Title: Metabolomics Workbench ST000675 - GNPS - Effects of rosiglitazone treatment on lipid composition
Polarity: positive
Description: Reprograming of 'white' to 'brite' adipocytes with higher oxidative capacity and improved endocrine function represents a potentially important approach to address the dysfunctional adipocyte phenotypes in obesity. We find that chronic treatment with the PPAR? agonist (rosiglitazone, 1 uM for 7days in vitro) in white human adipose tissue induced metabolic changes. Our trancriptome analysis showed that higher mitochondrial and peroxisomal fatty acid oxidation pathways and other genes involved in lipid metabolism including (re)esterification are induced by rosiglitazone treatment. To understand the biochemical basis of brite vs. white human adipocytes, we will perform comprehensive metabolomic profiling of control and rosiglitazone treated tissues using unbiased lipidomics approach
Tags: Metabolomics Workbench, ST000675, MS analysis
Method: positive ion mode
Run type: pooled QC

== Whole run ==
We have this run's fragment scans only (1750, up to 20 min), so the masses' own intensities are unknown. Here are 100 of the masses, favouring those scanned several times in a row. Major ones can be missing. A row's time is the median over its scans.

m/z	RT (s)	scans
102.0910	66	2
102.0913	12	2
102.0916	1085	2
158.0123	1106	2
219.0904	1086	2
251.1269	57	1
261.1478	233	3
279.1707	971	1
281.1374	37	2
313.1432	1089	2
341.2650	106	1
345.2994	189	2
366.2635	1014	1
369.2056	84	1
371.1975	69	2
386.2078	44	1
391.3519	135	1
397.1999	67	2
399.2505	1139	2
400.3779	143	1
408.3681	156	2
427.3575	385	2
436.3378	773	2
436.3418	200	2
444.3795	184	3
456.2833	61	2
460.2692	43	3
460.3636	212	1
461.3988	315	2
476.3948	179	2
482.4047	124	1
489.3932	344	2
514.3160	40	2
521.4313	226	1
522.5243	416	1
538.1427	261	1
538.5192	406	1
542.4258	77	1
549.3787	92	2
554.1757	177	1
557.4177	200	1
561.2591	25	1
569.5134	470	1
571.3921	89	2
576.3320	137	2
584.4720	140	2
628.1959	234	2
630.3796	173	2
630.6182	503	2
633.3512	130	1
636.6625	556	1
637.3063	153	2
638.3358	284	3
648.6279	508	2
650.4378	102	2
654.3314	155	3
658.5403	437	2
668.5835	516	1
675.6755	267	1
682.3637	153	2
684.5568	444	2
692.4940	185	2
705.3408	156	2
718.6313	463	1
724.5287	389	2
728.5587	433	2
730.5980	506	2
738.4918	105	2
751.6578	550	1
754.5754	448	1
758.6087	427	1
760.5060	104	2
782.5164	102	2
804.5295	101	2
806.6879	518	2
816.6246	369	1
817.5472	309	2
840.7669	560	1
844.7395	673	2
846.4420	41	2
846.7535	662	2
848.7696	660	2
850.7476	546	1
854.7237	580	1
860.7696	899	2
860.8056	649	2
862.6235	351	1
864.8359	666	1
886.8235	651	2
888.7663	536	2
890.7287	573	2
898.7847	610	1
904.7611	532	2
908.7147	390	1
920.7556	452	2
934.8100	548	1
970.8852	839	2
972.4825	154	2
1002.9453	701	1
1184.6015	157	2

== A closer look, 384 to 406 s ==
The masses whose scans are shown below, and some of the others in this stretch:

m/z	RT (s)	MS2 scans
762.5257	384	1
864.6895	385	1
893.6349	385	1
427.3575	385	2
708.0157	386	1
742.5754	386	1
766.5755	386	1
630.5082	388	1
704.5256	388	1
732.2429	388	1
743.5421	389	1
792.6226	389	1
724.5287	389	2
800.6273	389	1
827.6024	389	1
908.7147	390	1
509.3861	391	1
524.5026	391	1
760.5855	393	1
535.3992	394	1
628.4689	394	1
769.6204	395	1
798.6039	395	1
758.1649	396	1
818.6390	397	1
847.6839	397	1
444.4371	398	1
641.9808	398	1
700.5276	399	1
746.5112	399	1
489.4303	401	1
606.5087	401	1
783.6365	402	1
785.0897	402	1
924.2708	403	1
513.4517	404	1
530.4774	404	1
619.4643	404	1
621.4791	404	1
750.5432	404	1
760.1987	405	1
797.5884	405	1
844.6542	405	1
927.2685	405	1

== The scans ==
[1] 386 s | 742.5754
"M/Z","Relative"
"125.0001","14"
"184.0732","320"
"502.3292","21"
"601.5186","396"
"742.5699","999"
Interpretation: Level 3: PC O-34:3 | C42H80NO7P | [M+H]+. Only the total of carbons and double bonds is known.
Annotated peaks:
m/z 184.0732 C5H15NO4P+
m/z 502.3292 C26H49NO6P+
m/z 601.5186 C39H69O4+
m/z 742.5699 C42H81NO7P+ (precursor)

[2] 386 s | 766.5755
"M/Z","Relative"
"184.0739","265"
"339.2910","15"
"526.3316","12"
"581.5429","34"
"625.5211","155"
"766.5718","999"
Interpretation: Lipid: PC O-36:5 (C44H80NO7P, [M+H]+). Only the total of carbons and double bonds is known.
Annotated peaks:
m/z 184.0739 C5H15NO4P+
m/z 339.2910 C21H39O3+
m/z 526.3316 C28H49NO6P+
m/z 766.5718 C44H81NO7P+ (precursor)

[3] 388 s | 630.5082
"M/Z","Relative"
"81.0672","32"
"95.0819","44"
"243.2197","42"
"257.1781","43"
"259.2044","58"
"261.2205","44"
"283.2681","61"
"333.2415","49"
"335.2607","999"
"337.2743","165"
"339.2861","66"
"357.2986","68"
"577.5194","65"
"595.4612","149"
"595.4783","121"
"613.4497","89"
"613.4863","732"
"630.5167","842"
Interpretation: DG 18:3_18:3, C39H64O5, [M+NH4]+; diacylglycerol by its class-specific fragments. Chain lengths come from the fragments; sn-positions and double-bond positions are open.
Annotated peaks:
m/z 261.2205 C18H29O+
m/z 333.2415 C21H33O3+
m/z 335.2607 C21H35O3+
m/z 337.2743 C21H37O3+
m/z 613.4863 C39H65O5+ loss of NH3
m/z 630.5167 C39H68NO5+ (precursor)

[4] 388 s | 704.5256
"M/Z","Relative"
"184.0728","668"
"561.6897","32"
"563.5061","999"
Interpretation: Ion formula C38H75NO8P+; adduct and structure open. Class: Glycerophospholipids.
Annotated peaks:
m/z 184.0728 C5H15NO4P+
m/z 563.5061 C36H67O4+ loss of C2H8NO4P

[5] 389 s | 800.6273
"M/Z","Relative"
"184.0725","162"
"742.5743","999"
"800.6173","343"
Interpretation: Tentatively the lipid SM 39:4;O3 (C44H83N2O7P, [M+NH4]+). A better scan would help confirm this.
Annotated peaks:
m/z 742.5743 C42H81NO7P+ loss of C2H6N2

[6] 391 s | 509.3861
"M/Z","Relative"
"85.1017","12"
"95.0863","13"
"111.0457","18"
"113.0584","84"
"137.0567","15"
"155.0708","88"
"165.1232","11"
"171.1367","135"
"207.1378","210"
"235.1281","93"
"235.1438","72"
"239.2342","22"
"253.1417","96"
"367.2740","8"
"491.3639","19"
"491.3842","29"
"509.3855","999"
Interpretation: Small ions: 165.1232 C6H17N2O3+, 155.0708 C8H11O3+, 95.0863 C7H11+, 85.1017 C6H13+. Formula: undetermined. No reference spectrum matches.

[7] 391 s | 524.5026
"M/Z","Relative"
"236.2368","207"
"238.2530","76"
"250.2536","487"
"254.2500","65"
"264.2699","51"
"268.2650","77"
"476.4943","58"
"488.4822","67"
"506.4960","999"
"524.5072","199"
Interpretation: Tentatively the lipid Cer 33:1;O2 (C33H65NO3, [M+H]+).
Annotated peaks:
m/z 236.2368 C16H30N+
m/z 238.2530 C16H32N+
m/z 250.2536 C17H32N+
m/z 264.2699 C18H34N+
m/z 268.2650 C17H34NO+
m/z 488.4822 C33H62NO+ loss of 2 H2O
m/z 506.4960 C33H64NO2+ loss of H2O
m/z 524.5072 C33H66NO3+ (precursor)

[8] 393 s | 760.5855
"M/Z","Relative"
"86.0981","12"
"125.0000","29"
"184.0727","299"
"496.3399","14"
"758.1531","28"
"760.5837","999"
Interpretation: Lipid: PC 34:1 (C42H82NO8P, [M+H]+). Sum composition; the individual chains are not resolved.
Annotated peaks:
m/z 125.0000 C2H6O4P+
m/z 184.0727 C5H15NO4P+
m/z 496.3399 C24H51NO7P+
m/z 760.5837 C42H83NO8P+ (precursor)

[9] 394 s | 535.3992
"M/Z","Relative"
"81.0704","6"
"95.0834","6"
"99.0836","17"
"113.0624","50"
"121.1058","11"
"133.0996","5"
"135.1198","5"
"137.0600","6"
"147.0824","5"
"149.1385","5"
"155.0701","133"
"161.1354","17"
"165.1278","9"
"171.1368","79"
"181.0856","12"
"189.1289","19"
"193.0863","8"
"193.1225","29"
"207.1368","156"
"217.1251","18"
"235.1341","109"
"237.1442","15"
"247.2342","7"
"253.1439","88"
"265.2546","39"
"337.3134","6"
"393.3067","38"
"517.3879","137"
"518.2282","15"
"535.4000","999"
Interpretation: Likely formula C32H54O6 ([M+H]+, ion C32H55O6+).
Annotated peaks:
m/z 155.0701 C8H11O3+
m/z 165.1278 C11H17O+
m/z 181.0856 C10H13O3+
m/z 189.1289 C13H17O+
m/z 193.0863 C11H13O3+
m/z 193.1225 C12H17O2+
m/z 235.1341 C14H19O3+
m/z 253.1439 C14H21O4+
m/z 265.2546 C18H33O+
m/z 517.3879 C32H53O5+ loss of H2O
m/z 535.4000 C32H55O6+ (precursor)

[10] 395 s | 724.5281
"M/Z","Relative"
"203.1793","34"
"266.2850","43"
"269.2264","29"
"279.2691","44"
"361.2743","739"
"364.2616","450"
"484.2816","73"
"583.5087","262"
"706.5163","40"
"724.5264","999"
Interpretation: Tentatively the lipid PE O-36:5 (C41H74NO7P, [M+H]+).
Annotated peaks:
m/z 203.1793 C15H23+
m/z 266.2850 C18H36N+
m/z 279.2691 C19H35O+
m/z 361.2743 C23H37O3+
m/z 364.2616 C18H39NO4P+
m/z 484.2816 C25H43NO6P+
m/z 583.5087 C39H67O3+ loss of C2H8NO4P
m/z 706.5163 C41H73NO6P+ loss of H2O
m/z 724.5264 C41H75NO7P+ (precursor)

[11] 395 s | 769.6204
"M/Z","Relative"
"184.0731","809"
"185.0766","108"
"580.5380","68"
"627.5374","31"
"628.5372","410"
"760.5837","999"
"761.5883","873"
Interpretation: Precursor ion composition C44H86N2O6P+; no structure assigned.
Annotated peaks:
m/z 184.0731 C5H15NO4P+

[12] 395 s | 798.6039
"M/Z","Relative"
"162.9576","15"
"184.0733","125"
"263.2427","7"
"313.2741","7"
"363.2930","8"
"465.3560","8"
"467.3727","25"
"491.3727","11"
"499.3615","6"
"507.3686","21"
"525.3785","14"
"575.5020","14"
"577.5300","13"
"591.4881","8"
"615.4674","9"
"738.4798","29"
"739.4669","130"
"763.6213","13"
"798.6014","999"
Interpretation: Precursor ion composition C45H85NO8P+; no structure assigned.
Annotated peaks:
m/z 184.0733 C5H15NO4P+
m/z 313.2741 C19H37O3+
m/z 465.3560 C28H49O5+
m/z 467.3727 C28H51O5+
m/z 491.3727 C30H51O5+
m/z 575.5020 C37H67O4+
m/z 577.5300 C34H74O4P+
m/z 798.6014 C45H85NO8P+ (precursor)

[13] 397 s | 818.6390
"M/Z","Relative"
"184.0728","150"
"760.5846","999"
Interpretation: Tentative composition C44H89N3O8P+. This ion alone may not settle the call.
Annotated peaks:
m/z 760.5846 C42H83NO8P+ loss of C2H6N2

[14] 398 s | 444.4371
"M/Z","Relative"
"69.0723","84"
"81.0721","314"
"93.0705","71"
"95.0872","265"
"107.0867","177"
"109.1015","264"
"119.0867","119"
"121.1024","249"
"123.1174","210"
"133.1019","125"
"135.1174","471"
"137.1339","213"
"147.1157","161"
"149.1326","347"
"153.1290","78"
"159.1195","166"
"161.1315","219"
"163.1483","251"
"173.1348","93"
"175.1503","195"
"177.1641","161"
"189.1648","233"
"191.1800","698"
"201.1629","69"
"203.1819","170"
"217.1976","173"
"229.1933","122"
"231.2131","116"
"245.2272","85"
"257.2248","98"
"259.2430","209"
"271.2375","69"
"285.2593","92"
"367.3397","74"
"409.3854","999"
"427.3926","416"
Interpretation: Small ions: 163.1483 C12H19+, 149.1326 C11H17+, 135.1174 C10H15+, 133.1019 C10H13+, 123.1174 C9H15+, 121.1024 C9H13+, 119.0867 C9H11+, 109.1015 C8H13+, 107.0867 C8H11+, 93.0705 C7H9+. Formula: undetermined. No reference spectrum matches.

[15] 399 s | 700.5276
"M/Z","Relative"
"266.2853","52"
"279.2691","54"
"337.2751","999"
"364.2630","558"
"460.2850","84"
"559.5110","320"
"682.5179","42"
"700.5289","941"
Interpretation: Tentatively the lipid PE O-34:3 (C39H74NO7P, [M+H]+).
Annotated peaks:
m/z 266.2853 C18H36N+
m/z 279.2691 C19H35O+
m/z 337.2751 C21H37O3+
m/z 460.2850 C23H43NO6P+
m/z 559.5110 C37H67O3+ loss of C2H8NO4P
m/z 682.5179 C39H73NO6P+ loss of H2O
m/z 700.5289 C39H75NO7P+ (precursor)

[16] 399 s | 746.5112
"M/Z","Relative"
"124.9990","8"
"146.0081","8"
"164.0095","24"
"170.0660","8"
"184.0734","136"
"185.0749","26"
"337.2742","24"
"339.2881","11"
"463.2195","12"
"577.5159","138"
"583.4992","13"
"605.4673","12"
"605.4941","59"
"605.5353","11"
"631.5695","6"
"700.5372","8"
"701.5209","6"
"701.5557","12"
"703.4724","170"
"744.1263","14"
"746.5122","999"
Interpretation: Tentative composition C41H74NNaO7P+. Class: Glycerophospholipids.
Annotated peaks:
m/z 164.0095 C2H8NNaO4P+
m/z 337.2742 C21H37O3+
m/z 339.2881 C19H40NaO3+
m/z 577.5159 C35H70NaO4+ loss of C6H4NO3P
m/z 703.4724 C39H69NaO7P+ loss of C2H5N
m/z 746.5122 C41H74NNaO7P+ (precursor)

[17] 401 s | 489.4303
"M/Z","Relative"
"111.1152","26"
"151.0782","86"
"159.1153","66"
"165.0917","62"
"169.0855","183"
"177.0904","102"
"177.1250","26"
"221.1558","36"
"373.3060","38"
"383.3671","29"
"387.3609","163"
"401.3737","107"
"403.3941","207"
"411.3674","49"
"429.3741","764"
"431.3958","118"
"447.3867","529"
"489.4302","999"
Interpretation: Losses from the precursor: C3H6 to 447.3867. Formula candidates: C32H57O3+, score 0.83. The first would be C32H56O3 as [M+H]+. If C32H57O3+: fragments: 447.3867 C29H51O3+, 429.3741 C29H49O2+, 403.3941 C28H51O+, 387.3609 C27H47O+, 177.0904 C11H13O2+, 169.0855 C9H13O3+, 165.0917 C10H13O2+. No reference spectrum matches.

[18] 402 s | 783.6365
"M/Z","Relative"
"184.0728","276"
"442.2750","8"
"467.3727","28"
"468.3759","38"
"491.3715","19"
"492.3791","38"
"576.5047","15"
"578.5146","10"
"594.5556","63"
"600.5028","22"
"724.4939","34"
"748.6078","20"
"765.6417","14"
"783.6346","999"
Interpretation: Level 3: SM 40:3;O2 | C45H87N2O6P | [M+H]+. Only the total of carbons and double bonds is known.
Annotated peaks:
m/z 184.0728 C5H15NO4P+
m/z 783.6346 C45H88N2O6P+ (precursor)

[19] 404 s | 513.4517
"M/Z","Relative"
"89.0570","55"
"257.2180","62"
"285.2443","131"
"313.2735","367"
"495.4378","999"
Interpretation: Ion formula C31H61O5+; adduct and structure open. This ion alone may not settle the call.

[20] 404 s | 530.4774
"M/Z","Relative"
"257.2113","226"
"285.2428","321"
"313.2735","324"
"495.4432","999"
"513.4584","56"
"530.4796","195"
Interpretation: [M+NH4]+ of DG 28:0, C31H60O5 (rule-based lipid annotation).
Annotated peaks:
m/z 257.2113 C15H29O3+
m/z 285.2428 C17H33O3+
m/z 313.2735 C19H37O3+
m/z 495.4432 C31H59O4+ loss of H2O + NH3
m/z 530.4796 C31H64NO5+ (precursor)

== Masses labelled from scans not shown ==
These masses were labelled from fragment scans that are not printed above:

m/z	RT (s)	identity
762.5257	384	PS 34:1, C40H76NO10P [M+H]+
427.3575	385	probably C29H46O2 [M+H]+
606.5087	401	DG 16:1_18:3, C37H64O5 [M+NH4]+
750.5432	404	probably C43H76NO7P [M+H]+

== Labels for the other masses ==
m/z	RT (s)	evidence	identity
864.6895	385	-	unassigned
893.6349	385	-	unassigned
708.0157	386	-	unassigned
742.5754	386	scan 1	PC O-34:3, C42H80NO7P [M+H]+
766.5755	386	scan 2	PC O-36:5, C44H80NO7P [M+H]+
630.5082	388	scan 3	DG 18:3_18:3, C39H64O5 [M+NH4]+
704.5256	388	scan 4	C38H75NO8P+
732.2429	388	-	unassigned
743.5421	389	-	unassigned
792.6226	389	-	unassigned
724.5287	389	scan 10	tentatively PE O-36:5, C41H74NO7P [M+H]+
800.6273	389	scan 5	tentatively SM 39:4;O3, C44H83N2O7P [M+NH4]+
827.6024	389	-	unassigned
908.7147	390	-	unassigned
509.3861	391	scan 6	unassigned
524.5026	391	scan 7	tentatively Cer 33:1;O2, C33H65NO3 [M+H]+
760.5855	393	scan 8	PC 34:1, C42H82NO8P [M+H]+
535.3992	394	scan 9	probably C32H54O6 [M+H]+
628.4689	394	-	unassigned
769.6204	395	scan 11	C44H86N2O6P+
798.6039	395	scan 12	C45H85NO8P+
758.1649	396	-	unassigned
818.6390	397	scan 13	tentatively C44H89N3O8P+
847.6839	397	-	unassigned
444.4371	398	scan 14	unassigned
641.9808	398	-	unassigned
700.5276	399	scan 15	tentatively PE O-34:3, C39H74NO7P [M+H]+
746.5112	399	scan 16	tentatively C41H74NNaO7P+
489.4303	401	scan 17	unassigned
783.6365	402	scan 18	SM 40:3;O2, C45H87N2O6P [M+H]+
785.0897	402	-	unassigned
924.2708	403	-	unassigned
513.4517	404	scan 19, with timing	probably [M+H]+ of the molecule that gives 530.4774 (DG 28:0)
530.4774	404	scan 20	DG 28:0, C31H60O5 [M+NH4]+
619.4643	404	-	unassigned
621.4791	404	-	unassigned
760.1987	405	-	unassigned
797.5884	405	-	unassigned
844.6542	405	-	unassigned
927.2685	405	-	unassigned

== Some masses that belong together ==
- At 404 s, 2 masses probably come from one molecule, DG 28:0 (C31H60O5): 530.4774 [M+NH4]+ and 513.4517 [M+H]+.